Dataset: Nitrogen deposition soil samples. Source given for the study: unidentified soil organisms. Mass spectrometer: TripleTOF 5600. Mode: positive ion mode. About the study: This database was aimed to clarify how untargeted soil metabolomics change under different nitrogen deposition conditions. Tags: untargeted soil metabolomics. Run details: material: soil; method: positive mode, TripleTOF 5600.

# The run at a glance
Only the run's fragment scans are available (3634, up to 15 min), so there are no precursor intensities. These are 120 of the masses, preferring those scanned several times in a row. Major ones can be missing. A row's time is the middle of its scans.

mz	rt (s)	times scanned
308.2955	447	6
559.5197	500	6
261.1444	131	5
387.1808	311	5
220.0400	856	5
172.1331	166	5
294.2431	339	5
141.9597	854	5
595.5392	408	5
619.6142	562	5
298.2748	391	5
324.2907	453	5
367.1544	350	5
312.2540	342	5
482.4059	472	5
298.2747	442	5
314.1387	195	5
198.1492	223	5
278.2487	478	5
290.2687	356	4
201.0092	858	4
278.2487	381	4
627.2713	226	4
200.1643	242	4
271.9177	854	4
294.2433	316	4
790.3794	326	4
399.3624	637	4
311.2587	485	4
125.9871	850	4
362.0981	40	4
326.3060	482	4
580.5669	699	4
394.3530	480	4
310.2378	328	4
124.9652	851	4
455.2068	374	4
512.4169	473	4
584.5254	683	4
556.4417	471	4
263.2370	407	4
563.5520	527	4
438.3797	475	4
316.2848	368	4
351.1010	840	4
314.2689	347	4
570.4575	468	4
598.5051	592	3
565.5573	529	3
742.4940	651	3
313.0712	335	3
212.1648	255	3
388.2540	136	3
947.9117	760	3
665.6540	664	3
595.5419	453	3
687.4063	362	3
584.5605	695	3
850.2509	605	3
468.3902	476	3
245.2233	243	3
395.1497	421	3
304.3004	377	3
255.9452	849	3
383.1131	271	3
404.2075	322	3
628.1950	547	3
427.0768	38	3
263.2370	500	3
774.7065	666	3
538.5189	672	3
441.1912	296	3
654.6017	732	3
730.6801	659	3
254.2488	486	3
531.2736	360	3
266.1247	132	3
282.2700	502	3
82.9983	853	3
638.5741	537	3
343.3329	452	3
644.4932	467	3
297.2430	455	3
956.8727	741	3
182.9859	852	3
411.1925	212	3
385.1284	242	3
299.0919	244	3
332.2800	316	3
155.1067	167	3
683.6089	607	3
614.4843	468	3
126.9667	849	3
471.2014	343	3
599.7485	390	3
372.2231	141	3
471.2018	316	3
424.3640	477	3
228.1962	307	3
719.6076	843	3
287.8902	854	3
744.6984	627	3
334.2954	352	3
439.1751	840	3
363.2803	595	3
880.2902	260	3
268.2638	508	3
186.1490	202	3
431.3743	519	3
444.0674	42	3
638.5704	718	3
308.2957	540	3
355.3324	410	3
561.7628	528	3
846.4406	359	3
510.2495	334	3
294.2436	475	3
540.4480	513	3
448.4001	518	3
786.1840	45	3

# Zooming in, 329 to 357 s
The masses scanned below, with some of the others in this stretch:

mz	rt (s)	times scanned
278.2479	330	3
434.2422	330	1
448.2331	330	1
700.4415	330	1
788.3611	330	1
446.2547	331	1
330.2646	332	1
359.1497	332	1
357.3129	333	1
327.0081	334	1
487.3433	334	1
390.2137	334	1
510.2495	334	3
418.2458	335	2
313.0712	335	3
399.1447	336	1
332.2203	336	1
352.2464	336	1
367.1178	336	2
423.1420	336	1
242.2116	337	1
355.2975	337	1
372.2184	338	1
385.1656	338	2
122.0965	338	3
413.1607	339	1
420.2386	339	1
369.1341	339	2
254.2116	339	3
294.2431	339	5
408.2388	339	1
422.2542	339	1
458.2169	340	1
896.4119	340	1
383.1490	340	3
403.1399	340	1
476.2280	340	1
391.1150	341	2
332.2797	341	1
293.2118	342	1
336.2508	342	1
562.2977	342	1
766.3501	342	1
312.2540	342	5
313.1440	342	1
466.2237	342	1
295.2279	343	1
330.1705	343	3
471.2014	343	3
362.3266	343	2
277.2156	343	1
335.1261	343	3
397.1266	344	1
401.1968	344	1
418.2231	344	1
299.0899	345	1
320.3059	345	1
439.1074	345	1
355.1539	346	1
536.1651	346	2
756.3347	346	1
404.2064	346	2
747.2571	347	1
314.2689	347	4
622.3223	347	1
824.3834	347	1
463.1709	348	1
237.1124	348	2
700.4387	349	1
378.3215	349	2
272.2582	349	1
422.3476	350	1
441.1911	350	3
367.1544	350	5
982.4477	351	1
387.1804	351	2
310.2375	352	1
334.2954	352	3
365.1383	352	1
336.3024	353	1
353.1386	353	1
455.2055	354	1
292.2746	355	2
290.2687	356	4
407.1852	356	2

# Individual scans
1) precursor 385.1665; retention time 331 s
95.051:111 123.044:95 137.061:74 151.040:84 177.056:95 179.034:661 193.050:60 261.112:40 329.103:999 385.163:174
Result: Level 3: related to the [M+H]+ ion of isoxanthohumol, COc1cc(O)c(CC=C(C)C)c2c1C(=O)CC(c1ccc(O)cc1)O2, with +CH2O (+30.0106 Da). Ion C22H25O6+, neutral C22H24O6. Treat the relationship as a lead only.
Fragment ions:
  385.163 precursor
  329.103 C18H17O6+ (loss of C4H8)
  193.050 C10H9O4+
  179.034 C9H7O4+
  177.056 C10H9O3+
  151.040 C8H7O3+
  137.061 C8H9O2+
  123.044 C7H7O2+
  95.051 C6H7O+

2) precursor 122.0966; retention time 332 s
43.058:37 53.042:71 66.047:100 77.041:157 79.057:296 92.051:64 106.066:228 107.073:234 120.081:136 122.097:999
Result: The ion is C8H12N+. A better scan would help confirm this.

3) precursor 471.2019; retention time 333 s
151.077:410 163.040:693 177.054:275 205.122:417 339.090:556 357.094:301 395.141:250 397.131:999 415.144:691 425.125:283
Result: Ion C26H31O8+, likely [M+H]+ of C26H30O8; structure open.
Fragment ions:
  397.131 C22H21O7+ (loss of C4H10O)
  339.090 C19H15O6+
  205.122 C13H17O2+
  177.054 C10H9O3+
  163.040 C9H7O3+
  151.077 C9H11O2+

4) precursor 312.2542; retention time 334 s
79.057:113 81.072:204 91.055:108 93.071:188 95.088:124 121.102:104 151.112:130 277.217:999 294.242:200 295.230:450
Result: The ion is C18H34NO3+.
Fragment ions:
  295.230 C18H31O3+ (loss of NH3)
  294.242 C18H32NO2+ (loss of H2O)
  277.217 C18H29O2+ (loss of H2O + NH3)
  151.112 C10H15O+
  121.102 C9H13+
  93.071 C7H9+
  91.055 C7H7+
  81.072 C6H9+

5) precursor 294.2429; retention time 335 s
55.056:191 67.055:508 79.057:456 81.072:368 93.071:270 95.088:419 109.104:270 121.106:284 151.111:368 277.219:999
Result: The ion is C18H32NO2+.
Fragment ions:
  277.219 C18H29O2+ (loss of NH3)
  151.111 C10H15O+
  93.071 C7H9+
  67.055 C5H7+

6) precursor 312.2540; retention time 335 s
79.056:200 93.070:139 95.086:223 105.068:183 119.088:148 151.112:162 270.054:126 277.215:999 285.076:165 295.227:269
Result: The ion is C18H34NO3+.
Fragment ions:
  295.227 C18H31O3+ (loss of NH3)
  277.215 C18H29O2+ (loss of H2O + NH3)
  151.112 C10H15O+
  95.086 C7H11+
  93.070 C7H9+
  79.056 C6H7+

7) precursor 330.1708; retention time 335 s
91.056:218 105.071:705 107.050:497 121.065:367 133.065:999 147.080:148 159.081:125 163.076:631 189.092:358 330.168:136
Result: [M+NH4]+ of C19H20O4. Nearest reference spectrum 2,2`-{Methylenebis[(4,1-phenylene)oxymethylene]}bis(oxirane), c1cc(OCC2CO2)ccc1Cc1ccc(OCC2CO2)cc1; the fit is partial, so an isomer is as likely.
Fragment ions:
  330.168 precursor
  189.092 C12H13O2+
  163.076 C10H11O2+
  159.081 C11H11O+
  147.080 C10H11O+
  133.065 C9H9O+
  121.065 C8H9O+
  107.050 C7H7O+
  91.056 C7H7+

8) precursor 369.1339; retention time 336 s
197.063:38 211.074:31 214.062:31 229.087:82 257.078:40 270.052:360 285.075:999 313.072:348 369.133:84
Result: Ion C21H21O6+, likely [M+H]+ of C21H20O6; structure open.
Candidates for C21H20O6 [M+H]+, with the chance of each:
  Glycycoumarin, COc1c(CC=C(C)C)c(O)cc2oc(=O)c(-c3ccc(O)cc3O)cc12 (0.29)
  Ebenfuran III, COc1cc2oc(-c3ccc(O)cc3O)c(C=O)c2c(O)c1CC=C(C)C (0.08)
  COc1cc2oc(=O)c(-c3ccc(O)cc3O)cc2c(O)c1CC=C(C)C (0.05)
  other (0.58)
Fragment ions:
  369.133 precursor
  313.072 C17H13O6+ (loss of C4H8)
  285.075 C16H13O5+ (loss of C5H8O)
  229.087 C14H13O3+

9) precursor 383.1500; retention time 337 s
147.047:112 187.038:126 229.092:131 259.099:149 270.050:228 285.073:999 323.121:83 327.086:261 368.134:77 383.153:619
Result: Ion formula probably C22H23O6+. A better scan would help confirm this.

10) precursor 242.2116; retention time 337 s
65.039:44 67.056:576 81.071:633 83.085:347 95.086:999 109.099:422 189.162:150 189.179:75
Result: The ion is C14H28NO2+.
Fragment ions:
  189.162 C14H21+ (loss of 2 H2O + NH3)
  95.086 C7H11+
  83.085 C6H11+
  81.071 C6H9+
  65.039 C5H5+

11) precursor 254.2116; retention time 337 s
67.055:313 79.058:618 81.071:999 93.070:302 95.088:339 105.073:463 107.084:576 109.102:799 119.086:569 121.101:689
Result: The ion is C15H28NO2+. A better scan would help confirm this.
Fragment ions:
  121.101 C9H13+
  119.086 C9H11+
  109.102 C8H13+
  93.070 C7H9+
  81.071 C6H9+
  67.055 C5H7+

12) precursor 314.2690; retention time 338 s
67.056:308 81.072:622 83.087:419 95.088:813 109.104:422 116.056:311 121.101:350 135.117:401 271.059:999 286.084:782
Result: The ion is C18H36NO3+. Much of the strong signal is not assigned to this ion.

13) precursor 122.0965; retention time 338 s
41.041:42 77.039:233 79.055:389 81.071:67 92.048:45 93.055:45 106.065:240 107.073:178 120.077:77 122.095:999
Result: Ion C8H12N+, likely [M+H]+ of C8H11N; structure open.
Candidates for C8H11N [M+H]+, with the chance of each:
  2,4,6-Trimethylpyridine, Cc1cc(C)nc(C)c1 (0.39)
  2,3,6-trimethylpyridine, Cc1ccc(C)c(C)n1 (0.06)
  other (0.55)
Fragment ions:
  122.095 precursor
  106.065 C7H8N+ (loss of CH4)
  81.071 C6H9+ (loss of C2H3N)
  79.055 C6H7+ (loss of C2H5N)
  77.039 C6H5+ (loss of C2H7N)

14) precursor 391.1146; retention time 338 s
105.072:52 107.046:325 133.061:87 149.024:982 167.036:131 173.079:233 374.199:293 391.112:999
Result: Comes out with scan 8, and together they fit one molecule, C21H20O6, as [M+H]+ there and [M+Na]+ here. The ion is then C21H20NaO6+.
Fragment ions:
  391.112 precursor
  149.024 C8H5O3+
  107.046 C5H8NaO+

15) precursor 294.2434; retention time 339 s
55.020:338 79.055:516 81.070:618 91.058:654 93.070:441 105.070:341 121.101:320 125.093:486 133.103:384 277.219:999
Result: The ion is C18H32NO2+.
Fragment ions:
  277.219 C18H29O2+ (loss of NH3)
  133.103 C10H13+
  121.101 C9H13+
  105.070 C8H9+
  93.070 C7H9+
  81.070 C6H9+
  79.055 C6H7+

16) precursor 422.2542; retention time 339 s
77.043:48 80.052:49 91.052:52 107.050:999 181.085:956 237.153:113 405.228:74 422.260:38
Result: Ion C23H36NO6+, likely [M+NH4]+ of C23H32O6; structure open.
Fragment ions:
  422.260 precursor
  405.228 C23H33O6+ (loss of NH3)
  181.085 C10H13O3+
  107.050 C7H7O+

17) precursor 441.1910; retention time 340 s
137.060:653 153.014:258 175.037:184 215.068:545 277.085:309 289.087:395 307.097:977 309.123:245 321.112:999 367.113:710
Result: Tentatively COc1cc(C2Oc3c(OC)cc(C=CC=O)cc3C2COC(=O)CC(C)C)ccc1O or a related isomer (C25H28O7, [M+H]+). A better scan would help confirm this.
Candidates for C25H28O7 [M+H]+, with the chance of each:
  COc1cc(C2Oc3c(OC)cc(C=CC=O)cc3C2COC(=O)CC(C)C)ccc1O (0.35)
  other (0.65)
Fragment ions:
  321.112 C20H17O4+
  307.097 C19H15O4+
  277.085 C18H13O3+
  137.060 C8H9O2+

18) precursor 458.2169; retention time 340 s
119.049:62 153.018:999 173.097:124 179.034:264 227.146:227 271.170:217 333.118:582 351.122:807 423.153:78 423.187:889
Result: Ion formula probably C25H32NO7+.
Fragment ions:
  271.170 C18H23O2+
  179.034 C9H7O4+
  173.097 C12H13O+
  153.018 C7H5O4+
  119.049 C8H7O+

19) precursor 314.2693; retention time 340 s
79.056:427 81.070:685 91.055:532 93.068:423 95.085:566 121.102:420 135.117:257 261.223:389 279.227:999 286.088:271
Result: The ion is C18H36NO3+.
Fragment ions:
  261.223 C18H29O+ (loss of 2 H2O + NH3)
  135.117 C10H15+
  121.102 C9H13+
  95.085 C7H11+
  91.055 C7H7+
  81.070 C6H9+
  79.056 C6H7+

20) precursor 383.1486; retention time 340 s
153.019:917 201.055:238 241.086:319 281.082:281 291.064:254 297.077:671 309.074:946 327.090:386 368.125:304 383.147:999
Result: Ion C22H23O6+, likely [M+H]+ of C22H22O6; structure open.
Fragment ions:
  383.147 precursor
  327.090 C18H15O6+ (loss of C4H8)
  309.074 C18H13O5+ (loss of C4H10O)
  297.077 C17H13O5+ (loss of C5H10O)
  281.082 C17H13O4+
  241.086 C15H13O3+
  201.055 C12H9O3+
  153.019 C7H5O4+

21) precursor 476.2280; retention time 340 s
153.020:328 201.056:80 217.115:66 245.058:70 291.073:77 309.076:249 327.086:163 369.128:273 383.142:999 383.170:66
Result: Ion formula probably C23H35NNaO8+. This ion alone may not settle the call. Much of the strong signal is not assigned to this ion.

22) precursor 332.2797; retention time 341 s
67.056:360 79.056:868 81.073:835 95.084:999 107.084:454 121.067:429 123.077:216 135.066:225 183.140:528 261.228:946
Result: Ion formula probably C18H38NO4+. A better scan would help confirm this.

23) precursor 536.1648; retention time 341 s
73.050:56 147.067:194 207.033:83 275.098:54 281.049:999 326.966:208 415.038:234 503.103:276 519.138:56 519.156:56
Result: Reads as siloxane background ion.

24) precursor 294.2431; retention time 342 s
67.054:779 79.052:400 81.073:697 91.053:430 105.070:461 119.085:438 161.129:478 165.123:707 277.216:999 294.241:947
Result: The ion is C18H32NO2+.
Candidates for C18H31NO2 [M+H]+, with the chance of each:
  18-aminooctadeca-9,12,15-trienoic acid, NCCC=CCC=CCC=CCCCCCCCC(=O)O (0.14)
  other (0.86)
Fragment ions:
  294.241 precursor
  277.216 C18H29O2+ (loss of NH3)
  119.085 C9H11+
  105.070 C8H9+
  91.053 C7H7+
  67.054 C5H7+

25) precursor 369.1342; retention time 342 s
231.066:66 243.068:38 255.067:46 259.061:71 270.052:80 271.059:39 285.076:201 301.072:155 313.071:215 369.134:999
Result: Tentatively Glycycoumarin, COc1c(CC=C(C)C)c(O)cc2oc(=O)c(-c3ccc(O)cc3O)cc12 or a related isomer (C21H20O6, [M+H]+).
Candidates for C21H20O6 [M+H]+, with the chance of each:
  Glycycoumarin, COc1c(CC=C(C)C)c(O)cc2oc(=O)c(-c3ccc(O)cc3O)cc12 (0.24)
  Isoglycycoumarin, COc1c2c(cc3oc(=O)c(-c4ccc(O)cc4O)cc13)OC(C)(C)CC2 (0.09)
  COc1cc2oc(=O)c(-c3ccc(O)cc3O)cc2c(O)c1CC=C(C)C (0.03)
  other (0.64)
Fragment ions:
  369.134 precursor
  313.071 C17H13O6+ (loss of C4H8)
  301.072 C16H13O6+ (loss of C5H8)
  285.076 C16H13O5+ (loss of C5H8O)
  271.059 C15H11O5+ (loss of C6H10O)
  259.061 C14H11O5+
  255.067 C15H11O4+
  243.068 C14H11O4+
  231.066 C13H11O4+

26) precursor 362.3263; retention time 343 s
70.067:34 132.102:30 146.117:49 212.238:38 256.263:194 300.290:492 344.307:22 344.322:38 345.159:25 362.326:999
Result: Tentatively CCCCCCCCCCCCN(CCOCCO)CCOCCO or a related isomer (C20H43NO4, [M+H]+).
Fragment ions:
  362.326 precursor
  300.290 C18H38NO2+ (loss of C2H6O2)
  256.263 C16H34NO+
  212.238 C14H30N+
  146.117 C7H16NO2+
  132.102 C6H14NO2+
  70.067 C4H8N+

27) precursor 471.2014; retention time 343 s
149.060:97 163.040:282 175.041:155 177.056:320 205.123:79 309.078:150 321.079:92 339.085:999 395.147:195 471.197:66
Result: Ion formula probably C26H31O8+.
Fragment ions:
  471.197 precursor
  395.147 C23H23O6+ (loss of C3H8O2)
  339.085 C19H15O6+
  309.078 C18H13O5+
  205.123 C13H17O2+
  177.056 C10H9O3+
  163.040 C9H7O3+
  149.060 C9H9O2+

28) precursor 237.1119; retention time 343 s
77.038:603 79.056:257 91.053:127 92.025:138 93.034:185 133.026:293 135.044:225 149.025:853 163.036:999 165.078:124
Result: Ion C13H17O4+, likely [M+H]+ of C13H16O4; structure open.
Candidates for C13H16O4 [M+H]+, with the chance of each:
  Butyl methyl phthalate, CCCCOC(=O)c1ccccc1C(=O)OC (0.34)
  other (0.66)
Fragment ions:
  149.025 C8H5O3+ (loss of C5H12O)
  135.044 C8H7O2+
  93.034 C6H5O+
  91.053 C7H7+
  77.038 C6H5+

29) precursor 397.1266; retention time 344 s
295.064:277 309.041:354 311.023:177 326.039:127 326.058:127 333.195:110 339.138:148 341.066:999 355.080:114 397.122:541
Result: Losses from the precursor: C3H6 to 355.080, C4H8 to 341.066. Formula: undetermined. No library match.

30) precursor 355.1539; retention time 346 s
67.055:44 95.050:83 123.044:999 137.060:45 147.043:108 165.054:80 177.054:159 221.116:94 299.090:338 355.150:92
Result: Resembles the [M+H]+ spectrum of Preglabridin (CC(C)=CCc1c(O)ccc2c1OCC(c1ccc(O)cc1O)C2, m/z 327.1591); the precursor differs by +CO. So [M+H]+ of C21H22O5. The link is tentative.
Fragment ions:
  299.090 C17H15O5+ (loss of C4H8)
  177.054 C10H9O3+
  165.054 C9H9O3+
  147.043 C9H7O2+
  137.060 C8H9O2+
  123.044 C7H7O2+
  95.050 C6H7O+

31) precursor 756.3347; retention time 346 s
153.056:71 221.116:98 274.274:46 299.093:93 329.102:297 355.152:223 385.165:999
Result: Candidate ion formulas, none certain: C41H51NNaO11+ 0.12. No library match.

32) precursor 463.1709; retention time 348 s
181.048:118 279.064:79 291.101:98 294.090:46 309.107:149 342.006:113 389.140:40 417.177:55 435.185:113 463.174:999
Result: Comes out with scan 17, and the two masses fit one molecule, C25H28O7, as [M+H]+ there and [M+Na]+ here. That would make the ion C25H28NaO7+.
Fragment ions:
  463.174 precursor
  309.107 C17H18NaO4+

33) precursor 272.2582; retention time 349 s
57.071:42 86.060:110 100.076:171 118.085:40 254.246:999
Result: The ion is C16H34NO2+. Possibly formed in the source.
Fragment ions:
  254.246 C16H32NO+ (loss of H2O)
  100.076 C5H10NO+
  86.060 C4H8NO+
  57.071 C4H9+

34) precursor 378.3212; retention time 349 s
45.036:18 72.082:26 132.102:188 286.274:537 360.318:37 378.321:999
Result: The ion is C20H44NO5+.
Candidates for C20H44NO5 [M]+, with the chance of each:
  CCCCCCCCCCCC[N+](CCO)(CC(O)CO)CC(O)CO (in silico) (0.20)
  other (0.80)
Fragment ions:
  378.321 precursor
  286.274 C17H36NO2+ (loss of C3H8O3)
  132.102 C6H14NO2+
  72.082 C4H10N+

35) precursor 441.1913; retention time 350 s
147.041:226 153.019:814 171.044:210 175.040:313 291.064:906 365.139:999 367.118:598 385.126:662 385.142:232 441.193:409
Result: Ion formula probably C25H29O7+.
Candidates for C25H28O7 [M+H]+, with the chance of each:
  Cathayanon I, CC(C)=CCc1cc(C2Oc3cc(O)cc(O)c3C(=O)C2O)c(O)c(CC=C(C)C)c1O (0.10)
  CC1(C)CCc2cc(C3CC(=O)c4c(O)cc(O)cc4O3)c3c(c2O1)OC(C)(C)C(O)C3 (0.08)
  CC(C)=CCc1cc(C2CC(=O)c3c(O)cc(O)cc3O2)cc2c1OC(C(C)(C)O)C2O (0.08)
  C=C(C)C(O)Cc1c(O)c(CC=C(C)C)c(O)c2c1OC(c1ccc(O)c(O)c1)CC2=O (0.03)
  other (0.71)
Fragment ions:
  441.193 precursor
  385.126 C21H21O7+ (loss of C4H8)
  367.118 C21H19O6+ (loss of C4H10O)
  365.139 C22H21O5+ (loss of C3H8O2)
  175.040 C10H7O3+
  171.044 C11H7O2+
  153.019 C7H5O4+

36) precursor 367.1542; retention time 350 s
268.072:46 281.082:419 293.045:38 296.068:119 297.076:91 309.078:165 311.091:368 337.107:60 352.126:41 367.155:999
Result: Ion C22H23O5+, likely [M+H]+ of C22H22O5; structure open.
Fragment ions:
  367.155 precursor
  337.107 C20H17O5+ (loss of C2H6)
  311.091 C18H15O5+ (loss of C4H8)
  309.078 C18H13O5+ (loss of C4H10)
  297.076 C17H13O5+ (loss of C5H10)
  281.082 C17H13O4+ (loss of C5H10O)

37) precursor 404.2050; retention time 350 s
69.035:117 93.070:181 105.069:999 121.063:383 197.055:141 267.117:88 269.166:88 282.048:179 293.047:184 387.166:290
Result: Ion formula probably C22H30NO6+. This ion alone may not settle the call.

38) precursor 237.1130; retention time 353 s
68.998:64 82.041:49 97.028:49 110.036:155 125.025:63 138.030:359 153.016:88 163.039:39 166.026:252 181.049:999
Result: The ion is C13H17O4+. Possibly formed in the source.
Fragment ions:
  181.049 C9H9O4+ (loss of C4H8)
  125.025 C6H5O3+
  97.028 C5H5O2+
  68.998 C3HO2+

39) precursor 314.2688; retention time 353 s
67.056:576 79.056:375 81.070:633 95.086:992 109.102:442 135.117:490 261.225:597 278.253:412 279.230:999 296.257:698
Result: The ion is C18H36NO3+.

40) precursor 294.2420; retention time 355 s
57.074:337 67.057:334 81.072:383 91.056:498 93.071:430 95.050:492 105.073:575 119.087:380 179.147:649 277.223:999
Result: Fragments with one fitting formula: 93.071 C7H9+. Formula: undetermined. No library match.

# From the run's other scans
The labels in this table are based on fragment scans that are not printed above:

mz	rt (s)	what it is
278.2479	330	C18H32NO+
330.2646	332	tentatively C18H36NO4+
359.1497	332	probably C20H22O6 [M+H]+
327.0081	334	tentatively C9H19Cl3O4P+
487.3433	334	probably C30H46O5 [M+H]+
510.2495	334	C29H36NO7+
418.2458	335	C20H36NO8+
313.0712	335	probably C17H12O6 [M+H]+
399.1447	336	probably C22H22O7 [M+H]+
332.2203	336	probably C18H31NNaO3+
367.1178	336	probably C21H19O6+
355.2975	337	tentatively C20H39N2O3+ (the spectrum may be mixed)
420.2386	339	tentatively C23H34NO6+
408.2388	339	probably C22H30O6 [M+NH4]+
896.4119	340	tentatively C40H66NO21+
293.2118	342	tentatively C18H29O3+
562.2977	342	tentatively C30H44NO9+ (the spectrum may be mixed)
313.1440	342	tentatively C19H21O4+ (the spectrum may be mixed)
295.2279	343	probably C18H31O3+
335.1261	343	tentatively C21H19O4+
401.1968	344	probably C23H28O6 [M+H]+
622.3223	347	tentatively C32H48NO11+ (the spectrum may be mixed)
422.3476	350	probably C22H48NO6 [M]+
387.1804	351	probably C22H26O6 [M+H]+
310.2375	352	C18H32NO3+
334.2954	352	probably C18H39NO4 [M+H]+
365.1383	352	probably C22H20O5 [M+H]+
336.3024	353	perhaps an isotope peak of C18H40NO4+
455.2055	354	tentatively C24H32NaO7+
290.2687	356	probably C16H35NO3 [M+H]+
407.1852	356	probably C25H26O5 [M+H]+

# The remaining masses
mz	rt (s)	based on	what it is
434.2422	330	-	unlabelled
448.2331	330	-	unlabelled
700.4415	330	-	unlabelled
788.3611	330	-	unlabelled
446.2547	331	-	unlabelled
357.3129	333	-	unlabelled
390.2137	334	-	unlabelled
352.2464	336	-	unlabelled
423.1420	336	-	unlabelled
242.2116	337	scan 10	C14H28NO2+
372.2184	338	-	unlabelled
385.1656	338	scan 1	probably C22H24O6 [M+H]+
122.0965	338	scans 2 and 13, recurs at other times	probably C8H11N [M+H]+ (perhaps background, or a peak's tail)
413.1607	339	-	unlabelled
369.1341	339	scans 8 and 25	tentatively Glycycoumarin or an isomer, C21H20O6 [M+H]+
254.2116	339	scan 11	probably C15H28NO2+
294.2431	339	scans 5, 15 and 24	C18H32NO2+
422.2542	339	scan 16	probably C23H32O6 [M+NH4]+
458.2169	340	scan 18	tentatively C25H32NO7+
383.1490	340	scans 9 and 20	probably C22H22O6 [M+H]+
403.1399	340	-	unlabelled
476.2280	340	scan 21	tentatively C23H35NNaO8+ (the spectrum may be mixed)
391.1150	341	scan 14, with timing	probably [M+Na]+ of the molecule that gives 369.1341 (tentatively Glycycoumarin or an isomer)
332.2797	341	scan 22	tentatively C18H38NO4+
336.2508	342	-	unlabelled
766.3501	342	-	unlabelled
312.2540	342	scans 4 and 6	C18H34NO3+
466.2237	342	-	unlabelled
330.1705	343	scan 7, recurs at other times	tentatively 2,2`-{Methylenebis[(4,1-phenylene)oxymethylene]}bis(oxirane) or an isomer, C19H20O4 [M+NH4]+, usually a lab contaminant (perhaps background, or a peak's tail)
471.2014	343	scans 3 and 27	probably C26H30O8 [M+H]+
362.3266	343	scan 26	tentatively CCCCCCCCCCCCN(CCOCCO)CCOCCO or an isomer, C20H43NO4 [M+H]+, usually a lab contaminant
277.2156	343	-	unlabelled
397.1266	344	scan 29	unlabelled
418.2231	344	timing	probably [M+NH4]+ of the molecule that gives 401.1968 (C23H28O6)
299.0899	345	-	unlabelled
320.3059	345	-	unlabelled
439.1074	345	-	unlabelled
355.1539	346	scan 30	probably C21H22O5 [M+H]+
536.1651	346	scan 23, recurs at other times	probably a siloxane background ion (perhaps background, or a peak's tail)
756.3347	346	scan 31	unlabelled
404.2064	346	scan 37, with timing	probably [M+NH4]+ of the molecule that gives 387.1804 (C22H26O6)
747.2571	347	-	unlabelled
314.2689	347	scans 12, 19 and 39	probably C18H36NO3+ (the spectrum may be mixed)
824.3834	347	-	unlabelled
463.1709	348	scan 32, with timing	probably [M+Na]+ of the molecule that gives 441.1911 (C25H28O7)
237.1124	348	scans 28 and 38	probably C13H16O4 [M+H]+
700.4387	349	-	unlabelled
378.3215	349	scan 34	C20H44NO5+
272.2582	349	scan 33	C16H34NO2+
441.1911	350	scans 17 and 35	tentatively COc1cc(C2Oc3c(OC)cc(C=CC=O)cc3C2COC(=O)CC(C)C)ccc1O or an isomer, C25H28O7 [M+H]+
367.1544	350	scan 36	probably C22H22O5 [M+H]+
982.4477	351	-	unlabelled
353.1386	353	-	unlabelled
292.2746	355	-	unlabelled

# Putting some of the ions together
- At 339 s, 2 masses probably come from one molecule, tentatively Glycycoumarin or an isomer (C21H20O6): 369.1341 [M+H]+ and 391.1150 [M+Na]+.
- At 344 s, 2 masses probably come from one molecule, C23H28O6: 401.1968 [M+H]+ and 418.2231 [M+NH4]+.
- At 350 s, 2 masses probably come from one molecule, tentatively COc1cc(C2Oc3c(OC)cc(C=CC=O)cc3C2COC(=O)CC(C)C)ccc1O or an isomer (C25H28O7): 441.1911 [M+H]+ and 463.1709 [M+Na]+.
- At 351 s, 2 masses probably come from one molecule, C22H26O6: 387.1804 [M+H]+ and 404.2064 [M+NH4]+.